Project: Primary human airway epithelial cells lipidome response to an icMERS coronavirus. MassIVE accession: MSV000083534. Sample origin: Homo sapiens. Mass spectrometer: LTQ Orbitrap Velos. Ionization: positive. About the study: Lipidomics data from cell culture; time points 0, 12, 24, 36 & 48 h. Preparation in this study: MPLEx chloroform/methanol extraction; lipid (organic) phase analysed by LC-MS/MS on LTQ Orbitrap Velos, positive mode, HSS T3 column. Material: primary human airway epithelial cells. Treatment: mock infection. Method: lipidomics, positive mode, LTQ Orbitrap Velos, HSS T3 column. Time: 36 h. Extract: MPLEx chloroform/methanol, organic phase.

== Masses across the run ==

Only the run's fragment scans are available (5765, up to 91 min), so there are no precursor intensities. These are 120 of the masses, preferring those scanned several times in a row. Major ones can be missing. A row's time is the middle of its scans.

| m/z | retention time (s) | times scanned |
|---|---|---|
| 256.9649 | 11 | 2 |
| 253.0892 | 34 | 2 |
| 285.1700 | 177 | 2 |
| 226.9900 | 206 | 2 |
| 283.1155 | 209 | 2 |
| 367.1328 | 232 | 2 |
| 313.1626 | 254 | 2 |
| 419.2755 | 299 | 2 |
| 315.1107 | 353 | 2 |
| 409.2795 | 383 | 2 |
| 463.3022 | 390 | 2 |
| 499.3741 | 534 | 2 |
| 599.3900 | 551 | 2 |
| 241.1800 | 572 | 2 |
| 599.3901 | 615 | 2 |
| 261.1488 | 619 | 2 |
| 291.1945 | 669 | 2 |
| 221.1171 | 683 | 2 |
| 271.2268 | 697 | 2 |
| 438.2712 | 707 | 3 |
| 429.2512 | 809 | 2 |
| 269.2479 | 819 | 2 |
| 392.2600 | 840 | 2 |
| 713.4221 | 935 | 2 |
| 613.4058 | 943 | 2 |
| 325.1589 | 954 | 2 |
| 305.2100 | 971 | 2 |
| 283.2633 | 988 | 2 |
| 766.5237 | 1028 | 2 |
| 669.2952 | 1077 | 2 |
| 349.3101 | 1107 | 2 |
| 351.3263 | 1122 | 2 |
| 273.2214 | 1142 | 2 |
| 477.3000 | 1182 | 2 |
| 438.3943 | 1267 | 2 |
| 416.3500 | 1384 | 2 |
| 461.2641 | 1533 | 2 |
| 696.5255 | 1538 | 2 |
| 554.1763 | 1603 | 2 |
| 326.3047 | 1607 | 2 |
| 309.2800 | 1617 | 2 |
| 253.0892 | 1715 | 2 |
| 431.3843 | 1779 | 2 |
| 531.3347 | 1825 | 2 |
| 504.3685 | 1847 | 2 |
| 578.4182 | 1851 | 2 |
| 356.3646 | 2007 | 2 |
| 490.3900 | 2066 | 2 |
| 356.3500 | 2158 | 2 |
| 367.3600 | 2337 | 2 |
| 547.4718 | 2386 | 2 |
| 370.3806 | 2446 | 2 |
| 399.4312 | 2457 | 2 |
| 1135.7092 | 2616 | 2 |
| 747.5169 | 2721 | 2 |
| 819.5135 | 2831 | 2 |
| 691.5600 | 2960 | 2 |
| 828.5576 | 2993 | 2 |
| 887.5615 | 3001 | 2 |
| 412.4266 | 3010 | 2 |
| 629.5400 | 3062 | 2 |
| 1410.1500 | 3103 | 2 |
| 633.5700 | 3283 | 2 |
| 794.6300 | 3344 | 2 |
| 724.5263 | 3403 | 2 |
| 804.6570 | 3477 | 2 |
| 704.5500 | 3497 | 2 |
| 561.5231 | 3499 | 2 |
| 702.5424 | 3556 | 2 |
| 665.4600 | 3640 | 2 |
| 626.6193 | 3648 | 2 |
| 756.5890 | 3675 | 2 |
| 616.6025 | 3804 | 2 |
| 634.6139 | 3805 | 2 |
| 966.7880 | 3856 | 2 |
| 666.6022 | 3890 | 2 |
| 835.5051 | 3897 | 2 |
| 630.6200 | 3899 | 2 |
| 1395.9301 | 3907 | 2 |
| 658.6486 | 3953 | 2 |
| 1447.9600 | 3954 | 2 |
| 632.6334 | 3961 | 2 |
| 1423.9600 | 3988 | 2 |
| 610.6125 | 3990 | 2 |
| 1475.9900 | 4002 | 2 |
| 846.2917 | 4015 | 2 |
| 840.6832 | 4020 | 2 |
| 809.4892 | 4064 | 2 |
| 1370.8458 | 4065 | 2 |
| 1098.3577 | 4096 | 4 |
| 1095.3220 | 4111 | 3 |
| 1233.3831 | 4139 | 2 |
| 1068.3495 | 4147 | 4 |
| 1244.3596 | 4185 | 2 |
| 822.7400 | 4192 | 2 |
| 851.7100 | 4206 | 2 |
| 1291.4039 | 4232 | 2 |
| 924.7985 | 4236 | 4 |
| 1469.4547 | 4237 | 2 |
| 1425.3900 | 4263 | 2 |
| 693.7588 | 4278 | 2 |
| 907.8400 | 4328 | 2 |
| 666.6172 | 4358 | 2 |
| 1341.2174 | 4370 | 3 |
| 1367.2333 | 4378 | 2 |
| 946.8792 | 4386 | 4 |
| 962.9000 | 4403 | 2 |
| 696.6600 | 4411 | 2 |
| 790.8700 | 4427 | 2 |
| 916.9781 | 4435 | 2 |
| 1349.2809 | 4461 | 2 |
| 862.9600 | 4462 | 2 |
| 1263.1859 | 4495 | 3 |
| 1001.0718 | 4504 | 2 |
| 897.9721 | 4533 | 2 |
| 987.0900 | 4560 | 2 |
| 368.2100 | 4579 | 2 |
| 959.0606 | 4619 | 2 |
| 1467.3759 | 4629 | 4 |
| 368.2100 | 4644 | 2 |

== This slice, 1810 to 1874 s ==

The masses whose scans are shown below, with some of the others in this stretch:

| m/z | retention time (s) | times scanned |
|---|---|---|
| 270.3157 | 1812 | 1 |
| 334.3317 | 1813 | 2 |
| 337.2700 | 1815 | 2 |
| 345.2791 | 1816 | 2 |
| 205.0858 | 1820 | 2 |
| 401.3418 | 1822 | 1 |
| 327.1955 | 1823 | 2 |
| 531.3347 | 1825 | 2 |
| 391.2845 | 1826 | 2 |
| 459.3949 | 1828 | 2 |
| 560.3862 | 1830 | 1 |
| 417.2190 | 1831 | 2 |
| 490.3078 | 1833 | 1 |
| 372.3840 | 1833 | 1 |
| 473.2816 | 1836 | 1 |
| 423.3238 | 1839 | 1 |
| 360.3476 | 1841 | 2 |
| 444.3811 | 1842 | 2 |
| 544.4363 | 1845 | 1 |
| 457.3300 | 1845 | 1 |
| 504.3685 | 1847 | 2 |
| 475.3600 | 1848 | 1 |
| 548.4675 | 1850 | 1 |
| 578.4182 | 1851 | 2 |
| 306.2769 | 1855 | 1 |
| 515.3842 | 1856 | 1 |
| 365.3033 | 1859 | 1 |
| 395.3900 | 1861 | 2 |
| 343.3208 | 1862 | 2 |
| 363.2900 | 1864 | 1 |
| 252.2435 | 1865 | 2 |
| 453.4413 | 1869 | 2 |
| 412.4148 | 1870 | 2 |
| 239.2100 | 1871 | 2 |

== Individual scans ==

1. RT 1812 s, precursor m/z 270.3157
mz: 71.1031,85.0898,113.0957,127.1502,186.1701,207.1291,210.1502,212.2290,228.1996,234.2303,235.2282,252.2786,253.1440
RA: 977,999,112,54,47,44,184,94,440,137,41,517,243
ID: Ion formula C18H40N+; adduct and structure open.

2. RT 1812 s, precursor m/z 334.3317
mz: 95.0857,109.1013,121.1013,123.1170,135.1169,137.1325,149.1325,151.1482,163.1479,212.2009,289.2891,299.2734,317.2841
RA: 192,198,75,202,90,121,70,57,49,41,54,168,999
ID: Low-mass fragments fit 123.1170 C9H15+, 121.1013 C9H13+, 109.1013 C8H13+, 95.0857 C7H11+. No formula scored well. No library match.

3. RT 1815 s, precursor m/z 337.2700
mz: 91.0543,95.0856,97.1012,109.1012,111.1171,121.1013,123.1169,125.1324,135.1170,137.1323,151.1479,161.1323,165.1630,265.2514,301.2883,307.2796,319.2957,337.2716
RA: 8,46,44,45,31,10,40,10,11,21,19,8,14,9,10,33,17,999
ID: Low-mass fragments fit 137.1323 C10H17+, 135.1170 C10H15+, 125.1324 C9H17+, 123.1169 C9H15+, 121.1013 C9H13+, 111.1171 C8H15+, 109.1012 C8H13+, 97.1012 C7H13+, 95.0856 C7H11+, 91.0543 C7H7+. Possible markers: 91.0543 (benzyl or tropylium). No formula scored well. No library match.

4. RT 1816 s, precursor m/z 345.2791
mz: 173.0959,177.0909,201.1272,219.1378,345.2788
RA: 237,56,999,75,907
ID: Ion formula C23H37O2+; adduct and structure open.
Annotated peaks:
345.2788 = precursor
219.1378 = C14H19O2+ (C9H18 lost)
201.1272 = C14H17O+ (C9H20O lost)
177.0909 = C11H13O2+ (C12H24 lost)
173.0959 = C12H13O+ (C11H24O lost)

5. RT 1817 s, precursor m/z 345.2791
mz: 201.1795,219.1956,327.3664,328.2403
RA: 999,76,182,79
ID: Ion formula C23H37O2+; adduct and structure open. This scan alone may not settle the call. Some main peaks are unassigned, so the spectrum may be mixed.

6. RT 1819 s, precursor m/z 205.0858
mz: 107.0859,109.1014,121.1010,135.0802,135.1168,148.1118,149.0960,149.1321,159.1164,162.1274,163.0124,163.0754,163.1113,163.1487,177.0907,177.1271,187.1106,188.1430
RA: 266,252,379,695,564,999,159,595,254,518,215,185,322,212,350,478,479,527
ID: Best ion formula, uncertain: C12H13O3+. The call may need more than this one scan.

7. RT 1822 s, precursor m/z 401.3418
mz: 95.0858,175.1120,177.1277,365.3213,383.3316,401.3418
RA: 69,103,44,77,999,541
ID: Ion formula C27H45O2+; adduct and structure open. Likely class: Steroids and steroid derivatives.
Annotated peaks:
401.3418 = precursor
383.3316 = C27H43O+ (H2O lost)
365.3213 = C27H41+ (2 H2O lost)
177.1277 = C12H17O+
175.1120 = C12H15O+
95.0858 = C7H11+

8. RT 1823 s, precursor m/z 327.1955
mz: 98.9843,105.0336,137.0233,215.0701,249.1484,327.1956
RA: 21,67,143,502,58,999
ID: Likely Octabenzone, CCCCCCCCOc1ccc(C(=O)c2ccccc2)c(O)c1 (C21H26O3, [M+H]+). Likely class: Benzene and substituted derivatives.
Annotated peaks:
327.1956 = precursor
249.1484 = C15H21O3+ (C6H6 lost)
215.0701 = C13H11O3+ (C8H16 lost)
137.0233 = C7H5O3+ (C14H22 lost)
105.0336 = C7H5O+ benzoyl
Chance of each structure for C21H26O3 [M+H]+:
Octabenzone, CCCCCCCCOc1ccc(C(=O)c2ccccc2)c(O)c1: 0.79
none of these: 0.21

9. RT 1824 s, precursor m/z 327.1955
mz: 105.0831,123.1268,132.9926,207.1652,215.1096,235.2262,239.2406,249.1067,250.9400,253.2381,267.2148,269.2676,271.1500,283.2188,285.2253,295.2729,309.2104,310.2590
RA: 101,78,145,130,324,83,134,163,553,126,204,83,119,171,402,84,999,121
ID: Ion formula C21H27O3+; adduct and structure open. This scan alone may not settle the call.

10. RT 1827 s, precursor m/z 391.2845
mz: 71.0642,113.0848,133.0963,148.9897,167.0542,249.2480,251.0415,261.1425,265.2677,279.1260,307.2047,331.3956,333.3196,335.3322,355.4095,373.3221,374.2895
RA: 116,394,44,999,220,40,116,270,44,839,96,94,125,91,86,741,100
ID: Best ion formula, uncertain: C24H39O4+. Some main peaks are unassigned, so the spectrum may be mixed.

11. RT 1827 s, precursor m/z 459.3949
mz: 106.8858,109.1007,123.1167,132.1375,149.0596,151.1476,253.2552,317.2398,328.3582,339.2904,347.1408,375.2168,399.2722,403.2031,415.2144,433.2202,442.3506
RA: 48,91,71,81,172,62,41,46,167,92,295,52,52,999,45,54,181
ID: Low-mass fragments fit 151.1476 C11H19+, 132.1375 C7H18NO+, 123.1167 C9H15+, 109.1007 C8H13+. No formula scored well. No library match.

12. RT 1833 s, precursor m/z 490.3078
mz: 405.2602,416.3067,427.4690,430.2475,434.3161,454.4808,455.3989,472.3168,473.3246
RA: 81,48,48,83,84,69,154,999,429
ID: Best ion formula, uncertain: C28H45NO4P+. Another ion of the same compound would help confirm this. Some main peaks are unassigned, so the spectrum may be mixed.

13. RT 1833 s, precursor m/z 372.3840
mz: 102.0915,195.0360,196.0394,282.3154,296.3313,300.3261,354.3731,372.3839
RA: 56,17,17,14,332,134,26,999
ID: Ion C23H50NO2+, likely [M+H]+ of C23H49NO2; structure open.
Annotated peaks:
372.3839 = precursor
354.3731 = C23H48NO+ (H2O lost)
300.3261 = C19H42NO+ (C4H8O lost)
296.3313 = C20H42N+ (C3H8O2 lost)
282.3154 = C19H40N+ (C4H10O2 lost)
102.0915 = C5H12NO+

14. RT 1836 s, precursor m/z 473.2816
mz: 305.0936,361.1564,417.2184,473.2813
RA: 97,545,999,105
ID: Ion C28H42O4P+, likely [M+H]+ of C28H41O4P; structure open. Likely class: Organic phosphoric acids and derivatives.
Annotated peaks:
473.2813 = precursor
417.2184 = C24H34O4P+ (C4H8 lost)
361.1564 = C20H26O4P+ (C8H16 lost)
305.0936 = C16H18O4P+ (C12H24 lost)
Chance of each structure for C28H41O4P [M+H]+:
CC(C)(C)c1cc2c(c(C(C)(C)C)c1)OP(=O)(O)Oc1c-2cc(C(C)(C)C)cc1C(C)(C)C: 0.49
CCCc1cc2c(c(C(C)(C)C)c1)OP(=O)(O)Oc1c(cc(CCC)cc1C(C)(C)C)CC2: 0.03
none of these: 0.48

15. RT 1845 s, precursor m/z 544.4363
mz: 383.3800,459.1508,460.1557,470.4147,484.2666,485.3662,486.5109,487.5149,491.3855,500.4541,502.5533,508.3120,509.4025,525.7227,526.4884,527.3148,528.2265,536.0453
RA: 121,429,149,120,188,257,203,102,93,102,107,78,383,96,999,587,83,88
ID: Best ion formula, uncertain: C34H58NO4+.

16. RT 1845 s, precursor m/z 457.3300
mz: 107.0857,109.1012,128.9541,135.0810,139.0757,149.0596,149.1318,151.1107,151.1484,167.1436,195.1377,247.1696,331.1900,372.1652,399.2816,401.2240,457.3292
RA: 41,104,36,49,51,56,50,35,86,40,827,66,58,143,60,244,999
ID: Low-mass fragments fit 151.1484 C11H19+, 135.0810 C9H11O+, 109.1012 C8H13+, 107.0857 C8H11+. Tentative formulas, best first: C29H45O4+ 0.28. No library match.

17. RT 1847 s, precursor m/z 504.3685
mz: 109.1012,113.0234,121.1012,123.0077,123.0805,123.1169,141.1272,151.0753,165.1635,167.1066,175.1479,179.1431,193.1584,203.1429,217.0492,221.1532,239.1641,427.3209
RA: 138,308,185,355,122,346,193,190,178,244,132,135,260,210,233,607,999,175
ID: Best ion formula, uncertain: C30H50NO5+.
Annotated peaks:
427.3209 = C28H43O3+ (C2H7NO2 lost)
239.1641 = C14H23O3+
221.1532 = C14H21O2+
217.0492 = C12H9O4+
203.1429 = C14H19O+
193.1584 = C13H21O+
179.1431 = C12H19O+
175.1479 = C13H19+
167.1066 = C10H15O2+
165.1635 = C12H21+
151.0753 = C9H11O2+
141.1272 = C9H17O+
123.1169 = C9H15+
123.0805 = C8H11O+
121.1012 = C9H13+
113.0234 = C5H5O3+
109.1012 = C8H13+

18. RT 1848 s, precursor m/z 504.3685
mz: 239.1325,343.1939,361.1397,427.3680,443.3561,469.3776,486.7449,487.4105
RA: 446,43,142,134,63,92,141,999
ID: Best ion formula, uncertain: C30H50NO5+. This scan alone may not settle the call. Some main peaks are unassigned, so the spectrum may be mixed.

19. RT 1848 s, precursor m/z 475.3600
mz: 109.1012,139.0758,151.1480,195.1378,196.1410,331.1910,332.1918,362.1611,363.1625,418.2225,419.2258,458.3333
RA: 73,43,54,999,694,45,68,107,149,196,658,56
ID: Low-mass fragments fit 151.1480 C11H19+, 109.1012 C8H13+. No formula scored well. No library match.

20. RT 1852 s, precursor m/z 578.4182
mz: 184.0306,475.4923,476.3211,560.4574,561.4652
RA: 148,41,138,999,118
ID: Ion formula C30H61NO7P+; adduct and structure open. This scan alone may not settle the call. Some main peaks are unassigned, so the spectrum may be mixed.

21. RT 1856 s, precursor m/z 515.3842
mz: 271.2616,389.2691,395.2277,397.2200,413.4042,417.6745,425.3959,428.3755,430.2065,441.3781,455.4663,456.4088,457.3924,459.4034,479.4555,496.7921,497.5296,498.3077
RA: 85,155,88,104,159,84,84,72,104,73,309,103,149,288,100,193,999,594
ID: Best ion formula, uncertain: C31H51N2O4+. This scan alone may not settle the call. Some main peaks are unassigned, so the spectrum may be mixed.

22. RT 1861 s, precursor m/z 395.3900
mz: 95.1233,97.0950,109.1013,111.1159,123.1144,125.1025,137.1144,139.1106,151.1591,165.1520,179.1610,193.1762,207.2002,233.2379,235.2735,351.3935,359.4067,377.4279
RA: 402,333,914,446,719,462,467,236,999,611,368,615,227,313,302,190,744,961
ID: Ion formula C26H51O2+; adduct and structure open. This scan alone may not settle the call. Some main peaks are unassigned, so the spectrum may be mixed.

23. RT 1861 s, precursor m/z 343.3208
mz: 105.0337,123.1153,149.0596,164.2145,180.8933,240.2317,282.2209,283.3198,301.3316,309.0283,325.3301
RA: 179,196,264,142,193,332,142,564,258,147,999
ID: Best ion formula, uncertain: C21H43O3+. This scan alone may not settle the call.

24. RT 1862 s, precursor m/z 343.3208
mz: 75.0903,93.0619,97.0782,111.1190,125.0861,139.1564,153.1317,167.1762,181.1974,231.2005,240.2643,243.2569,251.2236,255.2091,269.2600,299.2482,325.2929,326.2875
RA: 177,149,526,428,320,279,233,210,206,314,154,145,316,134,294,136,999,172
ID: Best ion formula, uncertain: C21H43O3+. Some main peaks are unassigned, so the spectrum may be mixed.

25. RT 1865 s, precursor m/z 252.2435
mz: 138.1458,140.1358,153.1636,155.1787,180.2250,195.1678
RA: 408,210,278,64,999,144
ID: Ion formula C15H30N3+; adduct and structure open. This scan alone may not settle the call. Some main peaks are unassigned, so the spectrum may be mixed.

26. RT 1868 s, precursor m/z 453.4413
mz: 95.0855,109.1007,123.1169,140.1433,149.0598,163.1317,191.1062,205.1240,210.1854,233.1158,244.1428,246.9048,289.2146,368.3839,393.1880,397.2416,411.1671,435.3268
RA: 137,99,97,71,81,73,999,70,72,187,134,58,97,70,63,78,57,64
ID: Low-mass fragments fit 163.1317 C8H19O3+, 140.1433 C9H18N+, 123.1169 C9H15+, 109.1007 C8H13+, 95.0855 C7H11+. Tentative formulas, best first: C28H57N2O2+ 0.08. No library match.

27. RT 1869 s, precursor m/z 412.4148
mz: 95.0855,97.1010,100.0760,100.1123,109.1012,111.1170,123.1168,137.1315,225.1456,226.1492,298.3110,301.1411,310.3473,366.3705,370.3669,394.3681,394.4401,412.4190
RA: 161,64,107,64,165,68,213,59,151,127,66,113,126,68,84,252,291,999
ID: Neutral losses: C3H6 to 370.3669. Low-mass fragments fit 123.1168 C9H15+, 111.1170 C8H15+, 109.1012 C8H13+, 100.1123 C6H14N+, 97.1010 C7H13+, 95.0855 C7H11+. No formula scored well. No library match.

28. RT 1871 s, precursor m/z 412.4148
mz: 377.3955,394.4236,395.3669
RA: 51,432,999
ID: Best ion formula, uncertain: C26H54NO2+. Some main peaks are unassigned, so the spectrum may be mixed.

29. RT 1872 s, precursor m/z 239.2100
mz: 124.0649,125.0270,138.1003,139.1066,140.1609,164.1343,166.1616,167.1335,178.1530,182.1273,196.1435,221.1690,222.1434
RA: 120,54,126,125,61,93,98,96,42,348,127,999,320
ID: Ion formula C14H27N2O+; adduct and structure open. This scan alone may not settle the call. Some main peaks are unassigned, so the spectrum may be mixed.

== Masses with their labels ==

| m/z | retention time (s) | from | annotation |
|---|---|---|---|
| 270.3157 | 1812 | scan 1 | probably C18H40N+ |
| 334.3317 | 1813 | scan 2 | unassigned |
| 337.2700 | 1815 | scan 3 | unassigned |
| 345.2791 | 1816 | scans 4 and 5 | C23H37O2+ |
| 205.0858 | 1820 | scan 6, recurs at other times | tentatively C12H13O3+ (perhaps background, or a peak's tail) |
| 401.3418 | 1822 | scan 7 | C27H45O2+ |
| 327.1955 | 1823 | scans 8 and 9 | likely Octabenzone, C21H26O3 [M+H]+, usually a lab contaminant |
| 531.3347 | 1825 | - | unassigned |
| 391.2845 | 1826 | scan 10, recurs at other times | tentatively C24H39O4+ (the spectrum may be mixed) (perhaps background, or a peak's tail) |
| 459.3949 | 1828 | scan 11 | unassigned |
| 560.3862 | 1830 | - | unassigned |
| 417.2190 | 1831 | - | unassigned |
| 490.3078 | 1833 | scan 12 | tentatively C28H45NO4P+ (the spectrum may be mixed) |
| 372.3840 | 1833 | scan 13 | probably C23H49NO2 [M+H]+ |
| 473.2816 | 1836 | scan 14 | probably C28H41O4P [M+H]+ |
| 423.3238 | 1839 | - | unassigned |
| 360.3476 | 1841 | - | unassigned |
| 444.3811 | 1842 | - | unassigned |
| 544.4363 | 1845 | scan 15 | tentatively C34H58NO4+ |
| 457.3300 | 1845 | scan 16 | unassigned |
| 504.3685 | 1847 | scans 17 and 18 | tentatively C30H50NO5+ |
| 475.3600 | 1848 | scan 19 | unassigned |
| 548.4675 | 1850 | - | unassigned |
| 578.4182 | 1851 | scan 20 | probably C30H61NO7P+ (the spectrum may be mixed) |
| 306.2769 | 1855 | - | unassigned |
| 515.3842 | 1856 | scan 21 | tentatively C31H51N2O4+ (the spectrum may be mixed) |
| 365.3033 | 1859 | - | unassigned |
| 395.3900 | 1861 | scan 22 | probably C26H51O2+ (the spectrum may be mixed) |
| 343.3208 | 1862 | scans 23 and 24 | tentatively C21H43O3+ |
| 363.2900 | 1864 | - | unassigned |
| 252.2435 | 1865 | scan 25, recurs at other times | probably C15H30N3+ (the spectrum may be mixed) (perhaps background, or a peak's tail) |
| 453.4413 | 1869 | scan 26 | unassigned |
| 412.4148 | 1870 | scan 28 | tentatively C26H54NO2+ (the spectrum may be mixed) |
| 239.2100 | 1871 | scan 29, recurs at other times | probably C14H27N2O+ (the spectrum may be mixed) (perhaps background, or a peak's tail) |